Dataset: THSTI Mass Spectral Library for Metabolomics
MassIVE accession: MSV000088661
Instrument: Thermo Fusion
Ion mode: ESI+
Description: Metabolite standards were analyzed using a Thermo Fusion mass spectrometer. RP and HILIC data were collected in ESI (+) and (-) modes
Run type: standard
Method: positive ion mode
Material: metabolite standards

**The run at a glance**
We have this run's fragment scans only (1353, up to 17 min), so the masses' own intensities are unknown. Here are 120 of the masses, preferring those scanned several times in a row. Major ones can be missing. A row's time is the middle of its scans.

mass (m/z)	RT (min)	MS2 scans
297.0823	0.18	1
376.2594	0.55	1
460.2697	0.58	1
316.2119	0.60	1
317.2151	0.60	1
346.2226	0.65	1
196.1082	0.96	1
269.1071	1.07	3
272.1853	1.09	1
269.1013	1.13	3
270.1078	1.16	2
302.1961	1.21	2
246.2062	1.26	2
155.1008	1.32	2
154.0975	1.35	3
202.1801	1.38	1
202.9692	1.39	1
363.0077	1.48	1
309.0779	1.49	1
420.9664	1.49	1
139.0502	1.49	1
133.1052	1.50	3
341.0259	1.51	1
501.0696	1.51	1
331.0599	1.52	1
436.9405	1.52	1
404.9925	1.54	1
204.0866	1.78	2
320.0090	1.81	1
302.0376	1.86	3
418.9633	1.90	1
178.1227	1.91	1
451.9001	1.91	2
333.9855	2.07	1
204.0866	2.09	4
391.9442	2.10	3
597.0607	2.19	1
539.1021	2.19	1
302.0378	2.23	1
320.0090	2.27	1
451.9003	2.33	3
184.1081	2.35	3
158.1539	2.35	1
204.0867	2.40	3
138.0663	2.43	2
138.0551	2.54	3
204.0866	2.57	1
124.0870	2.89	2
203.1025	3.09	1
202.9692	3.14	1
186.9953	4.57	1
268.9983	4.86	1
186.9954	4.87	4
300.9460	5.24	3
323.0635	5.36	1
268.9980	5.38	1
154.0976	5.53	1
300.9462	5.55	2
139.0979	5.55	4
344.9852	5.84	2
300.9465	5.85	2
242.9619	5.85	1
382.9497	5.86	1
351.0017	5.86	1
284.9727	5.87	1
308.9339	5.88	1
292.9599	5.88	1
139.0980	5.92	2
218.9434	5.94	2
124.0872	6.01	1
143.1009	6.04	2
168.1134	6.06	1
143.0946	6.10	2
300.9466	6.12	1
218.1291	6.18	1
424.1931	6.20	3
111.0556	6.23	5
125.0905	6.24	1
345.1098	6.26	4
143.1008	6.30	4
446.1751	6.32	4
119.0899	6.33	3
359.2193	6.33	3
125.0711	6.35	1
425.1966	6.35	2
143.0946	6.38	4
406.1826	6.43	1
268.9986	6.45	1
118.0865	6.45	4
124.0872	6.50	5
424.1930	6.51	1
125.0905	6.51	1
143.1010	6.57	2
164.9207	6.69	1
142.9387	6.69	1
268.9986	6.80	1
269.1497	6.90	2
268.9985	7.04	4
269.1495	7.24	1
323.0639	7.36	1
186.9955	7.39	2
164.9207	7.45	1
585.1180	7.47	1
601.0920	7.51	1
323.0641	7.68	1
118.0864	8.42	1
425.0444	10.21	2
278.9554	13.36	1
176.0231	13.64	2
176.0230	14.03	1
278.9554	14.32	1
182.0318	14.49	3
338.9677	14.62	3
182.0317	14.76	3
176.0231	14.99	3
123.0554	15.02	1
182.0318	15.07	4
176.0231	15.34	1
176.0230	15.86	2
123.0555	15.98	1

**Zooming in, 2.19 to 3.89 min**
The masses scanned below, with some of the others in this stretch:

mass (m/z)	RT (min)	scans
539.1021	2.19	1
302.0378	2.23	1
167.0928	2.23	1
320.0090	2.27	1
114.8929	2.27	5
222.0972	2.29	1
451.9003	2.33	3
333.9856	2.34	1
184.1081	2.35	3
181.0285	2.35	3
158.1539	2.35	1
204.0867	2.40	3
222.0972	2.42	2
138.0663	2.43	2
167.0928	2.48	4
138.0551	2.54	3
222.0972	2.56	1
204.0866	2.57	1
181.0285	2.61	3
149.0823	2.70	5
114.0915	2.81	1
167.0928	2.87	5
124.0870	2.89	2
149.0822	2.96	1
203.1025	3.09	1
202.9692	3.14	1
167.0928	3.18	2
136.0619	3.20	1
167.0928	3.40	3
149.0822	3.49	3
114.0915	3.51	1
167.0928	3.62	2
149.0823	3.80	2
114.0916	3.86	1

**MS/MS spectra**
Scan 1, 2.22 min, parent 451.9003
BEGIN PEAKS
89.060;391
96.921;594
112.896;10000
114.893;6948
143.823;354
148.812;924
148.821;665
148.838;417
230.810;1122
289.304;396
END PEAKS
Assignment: Likely inorganic or metal-containing ion. Estimated probability 0.80.

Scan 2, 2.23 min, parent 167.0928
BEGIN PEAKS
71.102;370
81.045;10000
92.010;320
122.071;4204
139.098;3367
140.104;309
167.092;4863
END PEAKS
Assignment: [M+H]+ of C7H10N4O; best candidate, uncertain: 4-amino-5-formamidomethyl-2-methylpyrimidine, Cc1ncc(CNC=O)c(N)n1. Estimated probability 0.65. Class: Diazines.
Possible structures for C7H10N4O [M+H]+ (probability): 4-amino-5-formamidomethyl-2-methylpyrimidine, Cc1ncc(CNC=O)c(N)n1 (0.65) | other (0.35)
Annotated peaks: 81.045 = C4H5N2+ (loss of C3H6N2O) | 122.071 = C6H8N3+ (loss of CH3NO) | 139.098 = C6H11N4+ (loss of CO) | 167.092 = precursor

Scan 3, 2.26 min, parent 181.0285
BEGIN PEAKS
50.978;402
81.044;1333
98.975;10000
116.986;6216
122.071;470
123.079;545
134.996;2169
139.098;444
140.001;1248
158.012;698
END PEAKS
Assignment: Reads as calcium adduct ion (CaC6H9N2O2+). Estimated probability 0.89.

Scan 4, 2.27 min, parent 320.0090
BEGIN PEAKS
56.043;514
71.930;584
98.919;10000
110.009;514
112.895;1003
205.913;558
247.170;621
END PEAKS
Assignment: Likely inorganic or metal-containing ion. Estimated probability 0.65.

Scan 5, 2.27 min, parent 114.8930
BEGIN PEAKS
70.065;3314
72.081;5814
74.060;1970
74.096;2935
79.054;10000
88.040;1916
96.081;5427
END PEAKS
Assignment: No annotation.

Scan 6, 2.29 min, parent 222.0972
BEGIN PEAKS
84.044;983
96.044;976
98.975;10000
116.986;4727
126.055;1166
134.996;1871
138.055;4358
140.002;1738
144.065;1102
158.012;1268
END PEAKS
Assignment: Composition C8H16NO6+; not identified further. Some main peaks are unassigned, so the spectrum may be mixed.

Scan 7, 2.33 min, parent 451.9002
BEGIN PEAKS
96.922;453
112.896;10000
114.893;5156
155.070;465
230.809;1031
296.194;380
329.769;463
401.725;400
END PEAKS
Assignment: Likely inorganic or metal-containing ion. Estimated probability 0.80.

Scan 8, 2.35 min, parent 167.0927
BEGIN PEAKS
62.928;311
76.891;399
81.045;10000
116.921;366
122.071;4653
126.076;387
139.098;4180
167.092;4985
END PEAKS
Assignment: [M+H]+ of C7H10N4O; best candidate, uncertain: 4-amino-5-formamidomethyl-2-methylpyrimidine, Cc1ncc(CNC=O)c(N)n1. Estimated probability 0.65. Class: Diazines.
Possible structures for C7H10N4O [M+H]+ (probability): 4-amino-5-formamidomethyl-2-methylpyrimidine, Cc1ncc(CNC=O)c(N)n1 (0.65) | other (0.35)
Annotated peaks: 81.045 = C4H5N2+ (loss of C3H6N2O) | 122.071 = C6H8N3+ (loss of CH3NO) | 139.098 = C6H11N4+ (loss of CO) | 167.092 = precursor

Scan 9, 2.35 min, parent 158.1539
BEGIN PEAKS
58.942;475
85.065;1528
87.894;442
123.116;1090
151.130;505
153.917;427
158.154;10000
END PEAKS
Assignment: Composition C9H20NO+; not identified further. Estimated probability 0.95.
Annotated peaks: 85.065 = C5H9O+ (loss of C4H11N) | 123.116 = C9H15+ (loss of H2O + NH3) | 158.154 = precursor

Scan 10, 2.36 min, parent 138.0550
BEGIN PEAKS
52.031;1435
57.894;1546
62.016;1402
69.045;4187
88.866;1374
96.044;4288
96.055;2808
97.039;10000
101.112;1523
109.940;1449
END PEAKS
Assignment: Composition C7H8NO2+; not identified further. May be an in-source fragment.

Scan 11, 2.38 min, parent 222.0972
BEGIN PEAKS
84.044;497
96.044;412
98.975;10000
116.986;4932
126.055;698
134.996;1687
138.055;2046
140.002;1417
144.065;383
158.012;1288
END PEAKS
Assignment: Composition C8H16NO6+; not identified further. Some main peaks are unassigned, so the spectrum may be mixed.

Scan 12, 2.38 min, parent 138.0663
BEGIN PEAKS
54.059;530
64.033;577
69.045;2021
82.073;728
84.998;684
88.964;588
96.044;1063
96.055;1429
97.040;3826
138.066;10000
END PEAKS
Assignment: Composition C6H8N3O+; not identified further. Estimated probability 1.00.
Annotated peaks: 69.045 = C3H5N2+ (loss of C3H3NO) | 96.044 = C5H6NO+ (loss of CH2N2) | 96.055 = C4H6N3+ (loss of C2H2O) | 97.040 = C4H5N2O+ (loss of C2H3N) | 138.066 = precursor

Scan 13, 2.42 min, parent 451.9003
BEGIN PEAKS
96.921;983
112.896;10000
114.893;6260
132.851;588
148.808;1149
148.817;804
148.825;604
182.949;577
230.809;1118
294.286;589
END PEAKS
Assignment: Likely inorganic or metal-containing ion. Estimated probability 0.80.

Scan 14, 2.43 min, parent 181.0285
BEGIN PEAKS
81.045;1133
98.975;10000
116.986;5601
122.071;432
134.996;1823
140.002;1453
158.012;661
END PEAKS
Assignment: Reads as calcium adduct ion (CaC6H9N2O2+). Estimated probability 0.89.

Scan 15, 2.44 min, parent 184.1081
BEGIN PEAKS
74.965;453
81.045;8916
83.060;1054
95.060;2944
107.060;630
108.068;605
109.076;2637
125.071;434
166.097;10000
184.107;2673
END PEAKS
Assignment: Ion C8H14N3O2+, likely [M+H]+ of C8H13N3O2; structure open. Estimated probability 0.94.
Possible structures for C8H13N3O2 [M+H]+ (probability): N-[(2S)-1-hydroxy-3-(1H-imidazol-5-yl)propan-2-yl]acetamide, CC(=O)NC(CO)Cc1c[nH]cn1 (in silico) (0.21) | other (0.79)
Annotated peaks: 81.045 = C4H5N2+ (loss of C4H9NO2) | 83.060 = C4H7N2+ (loss of C4H7NO2) | 95.060 = C5H7N2+ (loss of C3H7NO2) | 107.060 = C6H7N2+ (loss of C2H7NO2) | 109.076 = C6H9N2+ (loss of C2H5NO2) | 125.071 = C6H9N2O+ (loss of C2H5NO) | 166.097 = C8H12N3O+ (loss of H2O) | 184.107 = precursor

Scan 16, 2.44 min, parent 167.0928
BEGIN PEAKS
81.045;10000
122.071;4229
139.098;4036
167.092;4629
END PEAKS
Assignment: [M+H]+ of C7H10N4O; best candidate, uncertain: 4-amino-5-formamidomethyl-2-methylpyrimidine, Cc1ncc(CNC=O)c(N)n1. Estimated probability 0.66. Class: Diazines.
Possible structures for C7H10N4O [M+H]+ (probability): 4-amino-5-formamidomethyl-2-methylpyrimidine, Cc1ncc(CNC=O)c(N)n1 (0.66) | other (0.34)
Annotated peaks: 81.045 = C4H5N2+ (loss of C3H6N2O) | 122.071 = C6H8N3+ (loss of CH3NO) | 139.098 = C6H11N4+ (loss of CO) | 167.092 = precursor

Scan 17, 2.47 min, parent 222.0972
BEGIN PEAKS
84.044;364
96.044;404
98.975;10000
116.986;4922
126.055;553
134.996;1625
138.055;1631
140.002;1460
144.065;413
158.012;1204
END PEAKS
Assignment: Composition C8H16NO6+; not identified further. Some main peaks are unassigned, so the spectrum may be mixed.

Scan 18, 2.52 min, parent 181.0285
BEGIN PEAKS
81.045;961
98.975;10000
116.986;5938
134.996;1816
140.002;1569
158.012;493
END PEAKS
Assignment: Reads as calcium adduct ion (CaC6H9N2O2+). Estimated probability 0.89.

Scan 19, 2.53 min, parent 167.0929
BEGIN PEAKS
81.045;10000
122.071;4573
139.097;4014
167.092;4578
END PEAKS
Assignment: [M+H]+ of C7H10N4O; best candidate, uncertain: 4-amino-5-formamidomethyl-2-methylpyrimidine, Cc1ncc(CNC=O)c(N)n1. Estimated probability 0.65. Class: Diazines.
Possible structures for C7H10N4O [M+H]+ (probability): 4-amino-5-formamidomethyl-2-methylpyrimidine, Cc1ncc(CNC=O)c(N)n1 (0.65) | other (0.35)
Annotated peaks: 81.045 = C4H5N2+ (loss of C3H6N2O) | 122.071 = C6H8N3+ (loss of CH3NO) | 139.097 = C6H11N4+ (loss of CO) | 167.092 = precursor

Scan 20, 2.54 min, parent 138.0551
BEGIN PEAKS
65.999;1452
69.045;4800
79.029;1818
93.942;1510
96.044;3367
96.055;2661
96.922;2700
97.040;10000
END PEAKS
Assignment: Composition C7H8NO2+; not identified further. May be an in-source fragment.

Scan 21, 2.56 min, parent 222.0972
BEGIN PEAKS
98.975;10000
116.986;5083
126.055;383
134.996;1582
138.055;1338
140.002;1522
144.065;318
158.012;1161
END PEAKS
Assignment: Composition C8H16NO6+; not identified further. This ion alone may not settle the call. Some main peaks are unassigned, so the spectrum may be mixed.

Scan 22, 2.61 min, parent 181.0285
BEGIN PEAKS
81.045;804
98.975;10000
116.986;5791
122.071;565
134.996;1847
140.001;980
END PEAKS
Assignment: Reads as calcium adduct ion (CaC6H9N2O2+). Estimated probability 0.89.

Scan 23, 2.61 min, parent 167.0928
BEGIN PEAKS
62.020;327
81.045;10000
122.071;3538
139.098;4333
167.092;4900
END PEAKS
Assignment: [M+H]+ of C7H10N4O; best candidate, uncertain: 4-amino-5-formamidomethyl-2-methylpyrimidine, Cc1ncc(CNC=O)c(N)n1. Estimated probability 0.66. Class: Diazines.
Possible structures for C7H10N4O [M+H]+ (probability): 4-amino-5-formamidomethyl-2-methylpyrimidine, Cc1ncc(CNC=O)c(N)n1 (0.66) | other (0.34)
Annotated peaks: 81.045 = C4H5N2+ (loss of C3H6N2O) | 122.071 = C6H8N3+ (loss of CH3NO) | 139.098 = C6H11N4+ (loss of CO) | 167.092 = precursor

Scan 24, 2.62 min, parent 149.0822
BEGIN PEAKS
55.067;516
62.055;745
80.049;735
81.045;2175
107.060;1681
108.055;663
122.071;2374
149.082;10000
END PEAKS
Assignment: Composition C7H9N4+; not identified further. Estimated probability 1.00.
Annotated peaks: 80.049 = C5H6N+ (loss of C2H3N3) | 81.045 = C4H5N2+ (loss of C3H4N2) | 107.060 = C6H7N2+ (loss of CH2N2) | 108.055 = C5H6N3+ (loss of C2H3N) | 122.071 = C6H8N3+ (loss of HCN) | 149.082 = precursor

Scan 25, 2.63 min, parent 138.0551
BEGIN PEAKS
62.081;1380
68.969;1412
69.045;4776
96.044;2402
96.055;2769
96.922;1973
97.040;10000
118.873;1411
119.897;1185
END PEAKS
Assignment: Composition C7H8NO2+; not identified further. May be an in-source fragment.

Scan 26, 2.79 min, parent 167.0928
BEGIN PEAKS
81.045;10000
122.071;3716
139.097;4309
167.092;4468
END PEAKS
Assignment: [M+H]+ of C7H10N4O; best candidate, uncertain: 4-amino-5-formamidomethyl-2-methylpyrimidine, Cc1ncc(CNC=O)c(N)n1. Estimated probability 0.66. Class: Diazines.
Possible structures for C7H10N4O [M+H]+ (probability): 4-amino-5-formamidomethyl-2-methylpyrimidine, Cc1ncc(CNC=O)c(N)n1 (0.66) | other (0.34)
Annotated peaks: 81.045 = C4H5N2+ (loss of C3H6N2O) | 122.071 = C6H8N3+ (loss of CH3NO) | 139.097 = C6H11N4+ (loss of CO) | 167.092 = precursor

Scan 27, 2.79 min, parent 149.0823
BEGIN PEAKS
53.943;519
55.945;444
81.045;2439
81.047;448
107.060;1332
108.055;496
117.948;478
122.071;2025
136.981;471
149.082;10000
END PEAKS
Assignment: Ion C7H9N4+, likely [M+H]+ of C7H8N4; structure open. Estimated probability 0.95.
Annotated peaks: 81.045 = C4H5N2+ (loss of C3H4N2) | 107.060 = C6H7N2+ (loss of CH2N2) | 108.055 = C5H6N3+ (loss of C2H3N) | 122.071 = C6H8N3+ (loss of HCN) | 149.082 = precursor

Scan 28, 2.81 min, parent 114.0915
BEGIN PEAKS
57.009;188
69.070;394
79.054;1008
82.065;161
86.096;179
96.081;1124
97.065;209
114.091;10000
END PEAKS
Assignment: Composition C6H12NO+; not identified further. Estimated probability 1.00.
Annotated peaks: 69.070 = C5H9+ (loss of CH3NO) | 79.054 = C6H7+ (loss of H2O + NH3) | 82.065 = C5H8N+ (loss of CH4O) | 86.096 = C5H12N+ (loss of CO) | 96.081 = C6H10N+ (loss of H2O) | 97.065 = C6H9O+ (loss of NH3) | 114.091 = precursor

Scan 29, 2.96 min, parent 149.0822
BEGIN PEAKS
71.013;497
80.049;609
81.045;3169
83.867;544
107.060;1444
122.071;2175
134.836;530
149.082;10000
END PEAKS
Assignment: Composition C7H9N4+; not identified further. Estimated probability 1.00.
Annotated peaks: 80.049 = C5H6N+ (loss of C2H3N3) | 81.045 = C4H5N2+ (loss of C3H4N2) | 107.060 = C6H7N2+ (loss of CH2N2) | 122.071 = C6H8N3+ (loss of HCN) | 149.082 = precursor

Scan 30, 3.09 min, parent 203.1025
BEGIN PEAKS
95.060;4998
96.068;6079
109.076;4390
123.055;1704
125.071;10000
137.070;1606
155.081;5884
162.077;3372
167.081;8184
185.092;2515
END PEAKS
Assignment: Composition C8H15N2O4+; not identified further. Estimated probability 1.00. Class: Azoles.
Annotated peaks: 95.060 = C5H7N2+ (loss of C3H8O4) | 109.076 = C6H9N2+ (loss of C2H6O4) | 123.055 = C6H7N2O+ | 125.071 = C6H9N2O+ (loss of C2H6O3) | 137.070 = C7H9N2O+ | 155.081 = C7H11N2O2+ (loss of CH4O2) | 162.077 = C6H12NO4+ (loss of C2H3N) | 167.081 = C8H11N2O2+ (loss of 2 H2O) | 185.092 = C8H13N2O3+ (loss of H2O)

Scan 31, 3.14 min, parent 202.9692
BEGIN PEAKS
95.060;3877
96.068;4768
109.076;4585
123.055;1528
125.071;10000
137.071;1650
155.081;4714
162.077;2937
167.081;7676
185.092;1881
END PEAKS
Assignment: No annotation.

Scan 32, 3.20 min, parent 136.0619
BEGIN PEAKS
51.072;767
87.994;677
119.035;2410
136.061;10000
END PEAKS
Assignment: Composition C5H6N5+; not identified further. Estimated probability 1.00.
Annotated peaks: 119.035 = C5H3N4+ (loss of NH3) | 136.061 = precursor

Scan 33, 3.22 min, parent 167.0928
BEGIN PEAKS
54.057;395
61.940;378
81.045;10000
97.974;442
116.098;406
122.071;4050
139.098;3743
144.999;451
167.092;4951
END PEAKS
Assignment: [M+H]+ of C7H10N4O; best candidate, uncertain: 4-amino-5-formamidomethyl-2-methylpyrimidine, Cc1ncc(CNC=O)c(N)n1. Estimated probability 0.65. Class: Diazines.
Possible structures for C7H10N4O [M+H]+ (probability): 4-amino-5-formamidomethyl-2-methylpyrimidine, Cc1ncc(CNC=O)c(N)n1 (0.65) | other (0.35)
Annotated peaks: 81.045 = C4H5N2+ (loss of C3H6N2O) | 122.071 = C6H8N3+ (loss of CH3NO) | 139.098 = C6H11N4+ (loss of CO) | 167.092 = precursor

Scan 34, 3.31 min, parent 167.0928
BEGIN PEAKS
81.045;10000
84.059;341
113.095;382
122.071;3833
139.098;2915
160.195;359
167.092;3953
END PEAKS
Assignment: Composition C7H11N4O+; not identified further. Estimated probability 0.99. Class: Diazines.
Annotated peaks: 81.045 = C4H5N2+ (loss of C3H6N2O) | 122.071 = C6H8N3+ (loss of CH3NO) | 139.098 = C6H11N4+ (loss of CO) | 167.092 = precursor

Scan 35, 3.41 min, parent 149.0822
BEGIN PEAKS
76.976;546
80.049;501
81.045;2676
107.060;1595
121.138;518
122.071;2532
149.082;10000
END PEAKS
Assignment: Composition C7H9N4+; not identified further. Estimated probability 1.00.
Annotated peaks: 80.049 = C5H6N+ (loss of C2H3N3) | 81.045 = C4H5N2+ (loss of C3H4N2) | 107.060 = C6H7N2+ (loss of CH2N2) | 122.071 = C6H8N3+ (loss of HCN) | 149.082 = precursor

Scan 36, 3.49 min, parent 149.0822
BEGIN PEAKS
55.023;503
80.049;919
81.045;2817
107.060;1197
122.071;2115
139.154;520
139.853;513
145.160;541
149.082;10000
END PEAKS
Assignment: Composition C7H9N4+; not identified further. Estimated probability 1.00.
Annotated peaks: 80.049 = C5H6N+ (loss of C2H3N3) | 81.045 = C4H5N2+ (loss of C3H4N2) | 107.060 = C6H7N2+ (loss of CH2N2) | 122.071 = C6H8N3+ (loss of HCN) | 149.082 = precursor

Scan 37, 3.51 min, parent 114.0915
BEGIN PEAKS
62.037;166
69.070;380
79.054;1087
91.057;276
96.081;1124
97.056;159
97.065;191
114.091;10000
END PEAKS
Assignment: Composition C6H12NO+; not identified further. Estimated probability 1.00.
Annotated peaks: 69.070 = C5H9+ (loss of CH3NO) | 79.054 = C6H7+ (loss of H2O + NH3) | 96.081 = C6H10N+ (loss of H2O) | 97.065 = C6H9O+ (loss of NH3) | 114.091 = precursor

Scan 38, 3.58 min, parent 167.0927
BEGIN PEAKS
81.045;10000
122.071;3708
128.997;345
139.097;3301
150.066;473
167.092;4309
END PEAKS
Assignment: Composition C7H11N4O+; not identified further. Estimated probability 0.99. Class: Diazines.
Annotated peaks: 81.045 = C4H5N2+ (loss of C3H6N2O) | 122.071 = C6H8N3+ (loss of CH3NO) | 139.097 = C6H11N4+ (loss of CO) | 150.066 = C7H8N3O+ (loss of NH3) | 167.092 = precursor

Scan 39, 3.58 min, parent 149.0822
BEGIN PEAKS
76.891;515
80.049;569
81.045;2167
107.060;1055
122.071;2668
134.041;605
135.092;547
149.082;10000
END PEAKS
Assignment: Composition C7H9N4+; not identified further. Estimated probability 1.00.
Annotated peaks: 80.049 = C5H6N+ (loss of C2H3N3) | 81.045 = C4H5N2+ (loss of C3H4N2) | 107.060 = C6H7N2+ (loss of CH2N2) | 122.071 = C6H8N3+ (loss of HCN) | 149.082 = precursor

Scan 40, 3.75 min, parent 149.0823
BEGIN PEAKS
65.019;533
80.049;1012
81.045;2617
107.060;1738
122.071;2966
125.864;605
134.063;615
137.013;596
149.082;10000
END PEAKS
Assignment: Composition C7H9N4+; not identified further. Estimated probability 1.00.
Annotated peaks: 80.049 = C5H6N+ (loss of C2H3N3) | 81.045 = C4H5N2+ (loss of C3H4N2) | 107.060 = C6H7N2+ (loss of CH2N2) | 122.071 = C6H8N3+ (loss of HCN) | 149.082 = precursor

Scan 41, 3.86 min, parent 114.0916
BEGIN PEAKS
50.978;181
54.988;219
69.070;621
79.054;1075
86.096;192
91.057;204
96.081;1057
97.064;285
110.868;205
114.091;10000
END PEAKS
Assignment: Composition C6H12NO+; not identified further. Estimated probability 1.00.
Annotated peaks: 69.070 = C5H9+ (loss of CH3NO) | 79.054 = C6H7+ (loss of H2O + NH3) | 86.096 = C5H12N+ (loss of CO) | 96.081 = C6H10N+ (loss of H2O) | 97.064 = C6H9O+ (loss of NH3) | 114.091 = precursor

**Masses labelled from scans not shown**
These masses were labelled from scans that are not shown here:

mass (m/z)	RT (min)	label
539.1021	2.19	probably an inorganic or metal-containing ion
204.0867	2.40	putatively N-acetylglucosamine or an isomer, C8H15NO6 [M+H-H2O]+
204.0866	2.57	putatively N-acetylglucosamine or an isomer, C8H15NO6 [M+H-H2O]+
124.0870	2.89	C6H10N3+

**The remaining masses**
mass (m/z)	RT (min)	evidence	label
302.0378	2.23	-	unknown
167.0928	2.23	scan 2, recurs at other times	tentatively 4-amino-5-formamidomethyl-2-methylpyrimidine, C7H10N4O [M+H]+ (perhaps background, or a peak's tail)
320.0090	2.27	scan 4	probably an inorganic or metal-containing ion
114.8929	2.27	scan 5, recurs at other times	unknown (perhaps background, or a peak's tail)
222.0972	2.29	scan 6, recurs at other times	probably C8H16NO6+ (the spectrum may be mixed) (perhaps background, or a peak's tail)
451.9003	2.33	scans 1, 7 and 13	probably an inorganic or metal-containing ion
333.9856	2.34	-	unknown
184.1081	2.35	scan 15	probably C8H13N3O2 [M+H]+
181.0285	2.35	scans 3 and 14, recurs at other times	probably a calcium adduct ion (perhaps background, or a peak's tail)
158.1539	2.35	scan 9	C9H20NO+
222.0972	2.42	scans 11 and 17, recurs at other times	probably C8H16NO6+ (the spectrum may be mixed) (perhaps background, or a peak's tail)
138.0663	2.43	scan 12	C6H8N3O+
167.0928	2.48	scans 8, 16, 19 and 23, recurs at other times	tentatively 4-amino-5-formamidomethyl-2-methylpyrimidine, C7H10N4O [M+H]+ (perhaps background, or a peak's tail)
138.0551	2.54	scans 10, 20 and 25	probably C7H8NO2+
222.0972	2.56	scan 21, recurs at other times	probably C8H16NO6+ (the spectrum may be mixed) (perhaps background, or a peak's tail)
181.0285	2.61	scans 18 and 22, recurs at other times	probably a calcium adduct ion (perhaps background, or a peak's tail)
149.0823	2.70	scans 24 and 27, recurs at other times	probably C7H8N4 [M+H]+ (perhaps background, or a peak's tail)
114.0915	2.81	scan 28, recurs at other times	C6H12NO+ (perhaps background, or a peak's tail)
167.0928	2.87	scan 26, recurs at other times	tentatively 4-amino-5-formamidomethyl-2-methylpyrimidine, C7H10N4O [M+H]+ (perhaps background, or a peak's tail)
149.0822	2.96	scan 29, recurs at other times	C7H9N4+ (perhaps background, or a peak's tail)
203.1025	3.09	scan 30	C8H15N2O4+
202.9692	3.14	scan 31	unknown
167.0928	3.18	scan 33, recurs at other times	tentatively 4-amino-5-formamidomethyl-2-methylpyrimidine, C7H10N4O [M+H]+ (perhaps background, or a peak's tail)
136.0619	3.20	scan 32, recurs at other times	C5H6N5+ (perhaps background, or a peak's tail)
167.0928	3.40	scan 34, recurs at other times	C7H11N4O+ (perhaps background, or a peak's tail)
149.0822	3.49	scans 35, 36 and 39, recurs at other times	C7H9N4+ (perhaps background, or a peak's tail)
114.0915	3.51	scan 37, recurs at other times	C6H12NO+ (perhaps background, or a peak's tail)
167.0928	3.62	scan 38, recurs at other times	C7H11N4O+ (perhaps background, or a peak's tail)
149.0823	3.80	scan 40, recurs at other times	C7H9N4+ (perhaps background, or a peak's tail)
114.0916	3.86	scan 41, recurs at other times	C6H12NO+ (perhaps background, or a peak's tail)